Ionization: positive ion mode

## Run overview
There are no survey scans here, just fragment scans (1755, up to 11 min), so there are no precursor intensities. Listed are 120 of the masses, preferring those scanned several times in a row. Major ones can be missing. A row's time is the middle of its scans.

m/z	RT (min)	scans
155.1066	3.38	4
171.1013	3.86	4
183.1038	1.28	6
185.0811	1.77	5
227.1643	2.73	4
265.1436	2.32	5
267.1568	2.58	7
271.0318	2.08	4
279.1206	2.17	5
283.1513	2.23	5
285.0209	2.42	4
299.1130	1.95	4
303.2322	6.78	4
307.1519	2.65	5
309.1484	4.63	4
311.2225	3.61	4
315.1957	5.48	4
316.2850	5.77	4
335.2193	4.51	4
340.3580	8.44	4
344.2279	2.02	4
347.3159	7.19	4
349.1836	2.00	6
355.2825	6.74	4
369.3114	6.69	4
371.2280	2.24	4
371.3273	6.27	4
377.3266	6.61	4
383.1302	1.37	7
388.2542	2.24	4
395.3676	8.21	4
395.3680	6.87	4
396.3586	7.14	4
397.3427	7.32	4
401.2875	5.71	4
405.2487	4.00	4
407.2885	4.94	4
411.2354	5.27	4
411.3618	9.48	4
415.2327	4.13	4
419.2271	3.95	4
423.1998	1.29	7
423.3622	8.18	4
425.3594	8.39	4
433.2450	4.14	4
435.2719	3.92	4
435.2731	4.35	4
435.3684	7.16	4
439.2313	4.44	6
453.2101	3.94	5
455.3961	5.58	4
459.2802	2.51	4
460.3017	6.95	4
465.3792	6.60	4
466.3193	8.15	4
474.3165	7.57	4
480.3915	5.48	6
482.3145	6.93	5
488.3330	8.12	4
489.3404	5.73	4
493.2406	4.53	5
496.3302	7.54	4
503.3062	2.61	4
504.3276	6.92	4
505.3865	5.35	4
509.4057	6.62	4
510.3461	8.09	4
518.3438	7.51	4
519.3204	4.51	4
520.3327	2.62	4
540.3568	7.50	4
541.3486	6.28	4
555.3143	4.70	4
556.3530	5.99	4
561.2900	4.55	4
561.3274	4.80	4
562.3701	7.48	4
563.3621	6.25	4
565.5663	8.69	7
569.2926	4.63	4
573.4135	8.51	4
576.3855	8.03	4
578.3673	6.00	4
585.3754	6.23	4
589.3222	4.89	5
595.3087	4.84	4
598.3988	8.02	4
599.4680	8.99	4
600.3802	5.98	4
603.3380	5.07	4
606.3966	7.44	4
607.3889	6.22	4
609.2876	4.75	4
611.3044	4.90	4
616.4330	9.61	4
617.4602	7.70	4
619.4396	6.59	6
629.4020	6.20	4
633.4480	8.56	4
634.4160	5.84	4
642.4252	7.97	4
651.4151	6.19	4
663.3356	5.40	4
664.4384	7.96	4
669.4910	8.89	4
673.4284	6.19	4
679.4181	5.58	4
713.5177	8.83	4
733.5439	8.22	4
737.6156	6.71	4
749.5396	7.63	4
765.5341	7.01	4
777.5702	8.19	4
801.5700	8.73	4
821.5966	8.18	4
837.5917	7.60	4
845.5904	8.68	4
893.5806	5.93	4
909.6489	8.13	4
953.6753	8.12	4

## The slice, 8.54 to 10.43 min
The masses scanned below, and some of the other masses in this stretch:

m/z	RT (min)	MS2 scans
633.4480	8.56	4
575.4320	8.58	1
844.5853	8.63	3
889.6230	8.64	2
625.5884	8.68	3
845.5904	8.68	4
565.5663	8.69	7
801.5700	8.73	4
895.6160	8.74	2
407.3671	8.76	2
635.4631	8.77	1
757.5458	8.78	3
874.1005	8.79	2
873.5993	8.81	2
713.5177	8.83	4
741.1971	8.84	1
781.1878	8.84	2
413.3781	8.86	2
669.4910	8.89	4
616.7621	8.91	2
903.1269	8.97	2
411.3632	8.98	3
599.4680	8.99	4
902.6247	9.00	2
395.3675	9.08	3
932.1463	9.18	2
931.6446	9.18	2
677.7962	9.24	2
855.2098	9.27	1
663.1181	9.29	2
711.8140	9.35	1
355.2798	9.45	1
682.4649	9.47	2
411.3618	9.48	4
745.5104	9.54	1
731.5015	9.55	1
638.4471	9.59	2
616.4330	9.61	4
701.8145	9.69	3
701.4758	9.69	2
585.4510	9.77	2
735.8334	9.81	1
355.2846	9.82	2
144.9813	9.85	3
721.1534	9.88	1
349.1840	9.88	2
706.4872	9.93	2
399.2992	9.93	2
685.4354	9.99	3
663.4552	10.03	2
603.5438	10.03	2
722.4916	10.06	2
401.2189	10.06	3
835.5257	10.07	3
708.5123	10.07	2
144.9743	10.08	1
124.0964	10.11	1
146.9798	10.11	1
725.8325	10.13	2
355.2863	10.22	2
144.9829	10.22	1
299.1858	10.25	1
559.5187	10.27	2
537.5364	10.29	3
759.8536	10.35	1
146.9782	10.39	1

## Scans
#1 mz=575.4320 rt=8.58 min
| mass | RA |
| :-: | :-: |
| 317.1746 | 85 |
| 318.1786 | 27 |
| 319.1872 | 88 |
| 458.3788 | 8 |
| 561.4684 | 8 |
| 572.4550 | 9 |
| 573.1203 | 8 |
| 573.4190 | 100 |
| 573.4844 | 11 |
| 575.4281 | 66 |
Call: Tentative composition C35H59O6+. A better scan would help confirm this.

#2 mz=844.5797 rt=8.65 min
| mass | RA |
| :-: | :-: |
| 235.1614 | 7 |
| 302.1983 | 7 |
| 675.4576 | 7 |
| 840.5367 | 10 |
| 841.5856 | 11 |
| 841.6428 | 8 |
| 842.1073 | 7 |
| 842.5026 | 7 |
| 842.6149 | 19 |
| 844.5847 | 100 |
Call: Tentative composition C47H84NNaO8P+. Another ion of the same compound would help confirm this.

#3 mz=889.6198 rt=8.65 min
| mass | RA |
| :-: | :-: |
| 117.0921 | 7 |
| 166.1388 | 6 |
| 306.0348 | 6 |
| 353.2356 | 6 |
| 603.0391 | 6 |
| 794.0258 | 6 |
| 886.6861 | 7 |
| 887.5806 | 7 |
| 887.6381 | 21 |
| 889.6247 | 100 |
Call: Tentative composition C46H90NaO14+. A better scan would help confirm this.

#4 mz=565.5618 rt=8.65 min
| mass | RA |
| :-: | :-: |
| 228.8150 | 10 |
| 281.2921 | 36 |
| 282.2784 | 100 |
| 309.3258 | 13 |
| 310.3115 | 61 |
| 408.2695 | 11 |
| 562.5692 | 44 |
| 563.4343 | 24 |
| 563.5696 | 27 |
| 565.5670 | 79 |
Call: Not annotated.

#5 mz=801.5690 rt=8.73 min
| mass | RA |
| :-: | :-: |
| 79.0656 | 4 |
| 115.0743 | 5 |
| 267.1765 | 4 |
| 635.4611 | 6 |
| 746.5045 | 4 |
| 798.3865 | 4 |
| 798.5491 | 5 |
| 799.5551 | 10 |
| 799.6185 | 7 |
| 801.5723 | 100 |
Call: Tentative composition C42H82NaO12+. A better scan would help confirm this.

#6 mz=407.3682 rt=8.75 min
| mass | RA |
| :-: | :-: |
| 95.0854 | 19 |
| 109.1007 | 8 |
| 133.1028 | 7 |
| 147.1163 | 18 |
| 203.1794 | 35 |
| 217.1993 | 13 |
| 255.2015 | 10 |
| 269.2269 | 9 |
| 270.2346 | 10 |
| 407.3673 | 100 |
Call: Ion formula C30H47+; adduct and structure open. A better scan would help confirm this.

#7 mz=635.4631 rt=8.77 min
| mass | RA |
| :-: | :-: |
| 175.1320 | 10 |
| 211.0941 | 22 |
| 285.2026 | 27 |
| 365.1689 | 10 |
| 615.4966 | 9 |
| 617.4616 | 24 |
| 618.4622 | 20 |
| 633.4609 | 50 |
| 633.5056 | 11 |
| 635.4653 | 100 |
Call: No annotation.

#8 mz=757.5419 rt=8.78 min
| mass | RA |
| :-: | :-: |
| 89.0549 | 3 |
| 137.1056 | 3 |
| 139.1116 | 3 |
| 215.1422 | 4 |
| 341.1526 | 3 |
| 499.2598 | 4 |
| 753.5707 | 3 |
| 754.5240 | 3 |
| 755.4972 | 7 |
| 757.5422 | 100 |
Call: Tentative composition C40H78NaO11+. Another ion of the same compound would help confirm this.

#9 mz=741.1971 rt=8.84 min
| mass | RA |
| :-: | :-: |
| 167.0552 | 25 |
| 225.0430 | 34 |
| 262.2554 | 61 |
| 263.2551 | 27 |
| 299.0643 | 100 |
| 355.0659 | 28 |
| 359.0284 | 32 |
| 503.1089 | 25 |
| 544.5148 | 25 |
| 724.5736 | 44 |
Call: Likely siloxane background ion. A better scan would help confirm this.

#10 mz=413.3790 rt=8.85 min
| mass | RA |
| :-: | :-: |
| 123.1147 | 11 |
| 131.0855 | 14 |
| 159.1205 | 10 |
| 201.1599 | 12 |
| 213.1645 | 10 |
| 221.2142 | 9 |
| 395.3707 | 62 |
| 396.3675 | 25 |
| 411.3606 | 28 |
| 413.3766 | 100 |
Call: Tentative composition C29H49O+.

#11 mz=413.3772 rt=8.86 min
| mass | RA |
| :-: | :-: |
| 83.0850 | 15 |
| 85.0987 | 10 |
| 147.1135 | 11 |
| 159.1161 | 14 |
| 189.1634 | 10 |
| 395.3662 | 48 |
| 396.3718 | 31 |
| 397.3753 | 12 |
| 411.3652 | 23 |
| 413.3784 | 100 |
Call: Losses from the precursor: H2O to 395.3662. Peaks explained: 395.3662 C29H47+, 189.1634 C14H21+, 159.1161 C12H15+, 83.0850 C6H11+. Ion formula C29H49O+; adduct and structure open.

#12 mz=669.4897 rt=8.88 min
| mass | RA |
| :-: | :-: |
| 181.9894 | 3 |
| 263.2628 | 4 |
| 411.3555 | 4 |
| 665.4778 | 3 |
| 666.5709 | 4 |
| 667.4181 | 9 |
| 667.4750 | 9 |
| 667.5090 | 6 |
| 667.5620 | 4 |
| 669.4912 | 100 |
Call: Unknown.

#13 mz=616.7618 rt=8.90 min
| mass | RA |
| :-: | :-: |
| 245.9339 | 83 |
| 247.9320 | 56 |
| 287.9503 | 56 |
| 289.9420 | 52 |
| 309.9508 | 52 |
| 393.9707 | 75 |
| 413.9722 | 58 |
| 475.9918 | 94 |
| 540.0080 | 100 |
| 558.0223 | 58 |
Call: Likely inorganic or metal-containing ion.

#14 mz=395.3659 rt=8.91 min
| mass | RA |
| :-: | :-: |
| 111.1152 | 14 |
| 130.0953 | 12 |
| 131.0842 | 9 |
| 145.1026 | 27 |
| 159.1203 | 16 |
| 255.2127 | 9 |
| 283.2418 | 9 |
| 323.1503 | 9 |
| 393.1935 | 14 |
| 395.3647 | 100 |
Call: Ion formula C29H47+; adduct and structure open. A better scan would help confirm this.

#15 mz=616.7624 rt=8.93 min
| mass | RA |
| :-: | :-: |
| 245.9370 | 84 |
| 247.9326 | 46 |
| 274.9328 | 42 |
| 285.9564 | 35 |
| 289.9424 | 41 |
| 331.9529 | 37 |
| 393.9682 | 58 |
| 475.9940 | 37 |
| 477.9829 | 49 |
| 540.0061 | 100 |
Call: Likely inorganic or metal-containing ion. A better scan would help confirm this.

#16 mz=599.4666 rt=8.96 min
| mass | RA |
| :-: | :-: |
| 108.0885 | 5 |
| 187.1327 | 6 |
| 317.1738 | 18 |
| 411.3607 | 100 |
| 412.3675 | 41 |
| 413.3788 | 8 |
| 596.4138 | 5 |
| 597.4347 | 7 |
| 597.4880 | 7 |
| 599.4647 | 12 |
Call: Assigned product ions: 413.3788 C29H49O+, 411.3607 C29H47O+, 317.1738 C19H25O4+, 187.1327 C10H19O3+. Tentative composition C38H63O5+.

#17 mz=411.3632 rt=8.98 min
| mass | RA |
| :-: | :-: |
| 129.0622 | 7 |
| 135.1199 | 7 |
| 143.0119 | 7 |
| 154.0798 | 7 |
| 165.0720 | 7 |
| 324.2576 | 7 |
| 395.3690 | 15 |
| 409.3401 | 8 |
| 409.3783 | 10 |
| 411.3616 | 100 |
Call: Tentative composition C29H47O+. A better scan would help confirm this.

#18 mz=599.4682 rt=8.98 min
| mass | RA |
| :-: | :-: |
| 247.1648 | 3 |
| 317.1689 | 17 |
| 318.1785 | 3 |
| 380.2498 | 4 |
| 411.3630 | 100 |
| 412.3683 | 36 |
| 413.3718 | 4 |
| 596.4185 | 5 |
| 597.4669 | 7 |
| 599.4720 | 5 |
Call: Ion formula C38H63O5+; adduct and structure open. A better scan would help confirm this.

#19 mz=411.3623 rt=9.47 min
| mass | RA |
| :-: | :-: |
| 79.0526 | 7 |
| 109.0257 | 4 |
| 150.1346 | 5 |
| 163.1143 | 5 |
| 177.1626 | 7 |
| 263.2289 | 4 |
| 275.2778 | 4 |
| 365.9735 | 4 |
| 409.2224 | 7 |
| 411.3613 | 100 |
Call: Tentative composition C29H47O+.

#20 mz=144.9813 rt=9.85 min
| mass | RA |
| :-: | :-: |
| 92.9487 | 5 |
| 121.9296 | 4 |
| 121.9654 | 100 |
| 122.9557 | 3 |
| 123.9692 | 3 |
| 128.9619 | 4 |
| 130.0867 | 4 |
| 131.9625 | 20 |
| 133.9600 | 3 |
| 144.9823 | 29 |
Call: Likely inorganic or metal-containing ion.

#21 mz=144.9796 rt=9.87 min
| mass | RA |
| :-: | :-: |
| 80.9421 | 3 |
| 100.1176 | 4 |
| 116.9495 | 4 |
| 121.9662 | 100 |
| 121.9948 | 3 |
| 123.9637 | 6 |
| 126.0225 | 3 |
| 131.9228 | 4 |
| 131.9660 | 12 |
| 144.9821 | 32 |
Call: Likely inorganic or metal-containing ion.

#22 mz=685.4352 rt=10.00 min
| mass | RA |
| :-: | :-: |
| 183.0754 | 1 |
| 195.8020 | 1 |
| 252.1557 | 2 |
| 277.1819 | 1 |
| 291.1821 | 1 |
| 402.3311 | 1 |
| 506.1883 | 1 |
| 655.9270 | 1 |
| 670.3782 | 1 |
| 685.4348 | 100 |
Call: Ion formula C42H63NaO4P+; adduct and structure open. Another ion of the same compound would help confirm this.

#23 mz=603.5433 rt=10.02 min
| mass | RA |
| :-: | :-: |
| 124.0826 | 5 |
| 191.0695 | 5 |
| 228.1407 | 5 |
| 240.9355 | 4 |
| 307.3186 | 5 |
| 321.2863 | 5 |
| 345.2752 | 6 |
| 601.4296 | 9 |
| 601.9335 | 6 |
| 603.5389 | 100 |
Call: Tentative composition C36H72N2NaO3+. Another ion of the same compound would help confirm this.

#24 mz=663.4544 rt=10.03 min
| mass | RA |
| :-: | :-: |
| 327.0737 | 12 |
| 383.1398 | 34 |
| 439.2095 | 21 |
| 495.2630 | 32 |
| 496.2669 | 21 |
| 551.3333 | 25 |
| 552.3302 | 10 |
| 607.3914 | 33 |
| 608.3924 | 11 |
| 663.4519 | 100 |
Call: Losses from the precursor: C4H8 to 607.3914. Ion formula C42H64O4P+; adduct and structure open. A better scan would help confirm this.

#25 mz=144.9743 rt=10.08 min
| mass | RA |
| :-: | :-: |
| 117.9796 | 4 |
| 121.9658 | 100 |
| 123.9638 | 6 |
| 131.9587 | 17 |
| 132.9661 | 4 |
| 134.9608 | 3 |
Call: Likely inorganic or metal-containing ion.

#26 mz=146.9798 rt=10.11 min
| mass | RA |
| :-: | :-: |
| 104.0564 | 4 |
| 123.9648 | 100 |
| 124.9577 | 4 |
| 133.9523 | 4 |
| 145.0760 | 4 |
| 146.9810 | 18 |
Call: Likely inorganic or metal-containing ion.

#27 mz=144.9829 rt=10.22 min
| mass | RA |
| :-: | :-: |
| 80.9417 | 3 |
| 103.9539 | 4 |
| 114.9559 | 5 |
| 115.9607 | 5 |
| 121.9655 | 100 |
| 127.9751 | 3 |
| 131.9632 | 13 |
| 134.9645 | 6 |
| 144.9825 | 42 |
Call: Likely inorganic or metal-containing ion.

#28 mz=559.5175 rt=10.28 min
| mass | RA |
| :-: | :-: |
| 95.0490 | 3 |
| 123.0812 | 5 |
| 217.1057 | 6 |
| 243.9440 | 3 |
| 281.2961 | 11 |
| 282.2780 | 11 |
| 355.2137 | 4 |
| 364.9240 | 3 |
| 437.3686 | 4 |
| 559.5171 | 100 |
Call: Tentative composition C34H68N2NaO2+. Another ion of the same compound would help confirm this.

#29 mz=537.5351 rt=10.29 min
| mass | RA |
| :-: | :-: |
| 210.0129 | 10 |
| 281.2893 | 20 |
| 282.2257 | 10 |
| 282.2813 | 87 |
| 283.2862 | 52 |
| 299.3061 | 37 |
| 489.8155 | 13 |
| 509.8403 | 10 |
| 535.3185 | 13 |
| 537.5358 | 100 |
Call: Tentative composition C34H69N2O2+.

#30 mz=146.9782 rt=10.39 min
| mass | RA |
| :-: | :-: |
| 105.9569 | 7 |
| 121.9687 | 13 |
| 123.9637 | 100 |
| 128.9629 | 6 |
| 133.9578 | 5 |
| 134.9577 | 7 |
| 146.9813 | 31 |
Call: Likely inorganic or metal-containing ion.

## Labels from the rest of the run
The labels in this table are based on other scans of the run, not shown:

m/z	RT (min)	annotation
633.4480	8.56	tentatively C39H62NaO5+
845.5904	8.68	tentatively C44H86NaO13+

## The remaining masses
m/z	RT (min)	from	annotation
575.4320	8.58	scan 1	tentatively C35H59O6+
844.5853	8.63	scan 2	tentatively C47H84NNaO8P+
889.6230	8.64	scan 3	tentatively C46H90NaO14+
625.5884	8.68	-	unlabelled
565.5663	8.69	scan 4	unlabelled
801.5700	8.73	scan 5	tentatively C42H82NaO12+
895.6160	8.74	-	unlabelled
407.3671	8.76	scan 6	probably C30H47+
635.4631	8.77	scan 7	unlabelled
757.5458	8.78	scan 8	tentatively C40H78NaO11+
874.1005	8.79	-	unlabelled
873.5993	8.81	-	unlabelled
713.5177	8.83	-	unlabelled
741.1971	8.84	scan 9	probably a siloxane background ion
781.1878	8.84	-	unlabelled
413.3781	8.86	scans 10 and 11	tentatively C29H49O+
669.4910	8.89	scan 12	unlabelled
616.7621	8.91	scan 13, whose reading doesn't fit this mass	unlabelled
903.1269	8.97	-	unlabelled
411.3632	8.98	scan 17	tentatively C29H47O+
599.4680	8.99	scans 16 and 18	tentatively C38H63O5+
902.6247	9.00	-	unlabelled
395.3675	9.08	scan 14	probably C29H47+
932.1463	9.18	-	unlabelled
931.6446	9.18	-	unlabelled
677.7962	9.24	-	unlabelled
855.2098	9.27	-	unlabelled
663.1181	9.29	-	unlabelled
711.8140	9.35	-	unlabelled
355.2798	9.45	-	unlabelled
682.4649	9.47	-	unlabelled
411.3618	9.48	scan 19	tentatively C29H47O+
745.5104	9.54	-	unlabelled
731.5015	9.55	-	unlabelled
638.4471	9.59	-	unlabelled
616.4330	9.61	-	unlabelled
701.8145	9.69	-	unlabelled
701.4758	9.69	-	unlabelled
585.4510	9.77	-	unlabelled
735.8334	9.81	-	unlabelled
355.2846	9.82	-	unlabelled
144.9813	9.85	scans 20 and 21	probably an inorganic or metal-containing ion
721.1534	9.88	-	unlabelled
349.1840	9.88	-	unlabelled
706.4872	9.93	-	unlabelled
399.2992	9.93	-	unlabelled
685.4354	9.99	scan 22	probably C42H63NaO4P+
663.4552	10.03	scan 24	probably C42H64O4P+
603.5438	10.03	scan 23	tentatively C36H72N2NaO3+
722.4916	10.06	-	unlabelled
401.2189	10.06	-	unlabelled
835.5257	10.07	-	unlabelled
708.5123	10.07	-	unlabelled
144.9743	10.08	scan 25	probably an inorganic or metal-containing ion
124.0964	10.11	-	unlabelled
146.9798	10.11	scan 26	probably an inorganic or metal-containing ion
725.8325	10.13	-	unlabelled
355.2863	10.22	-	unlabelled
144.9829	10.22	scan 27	probably an inorganic or metal-containing ion
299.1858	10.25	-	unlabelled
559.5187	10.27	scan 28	tentatively C34H68N2NaO2+
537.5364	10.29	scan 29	tentatively C34H69N2O2+
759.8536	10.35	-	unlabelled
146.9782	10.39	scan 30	probably an inorganic or metal-containing ion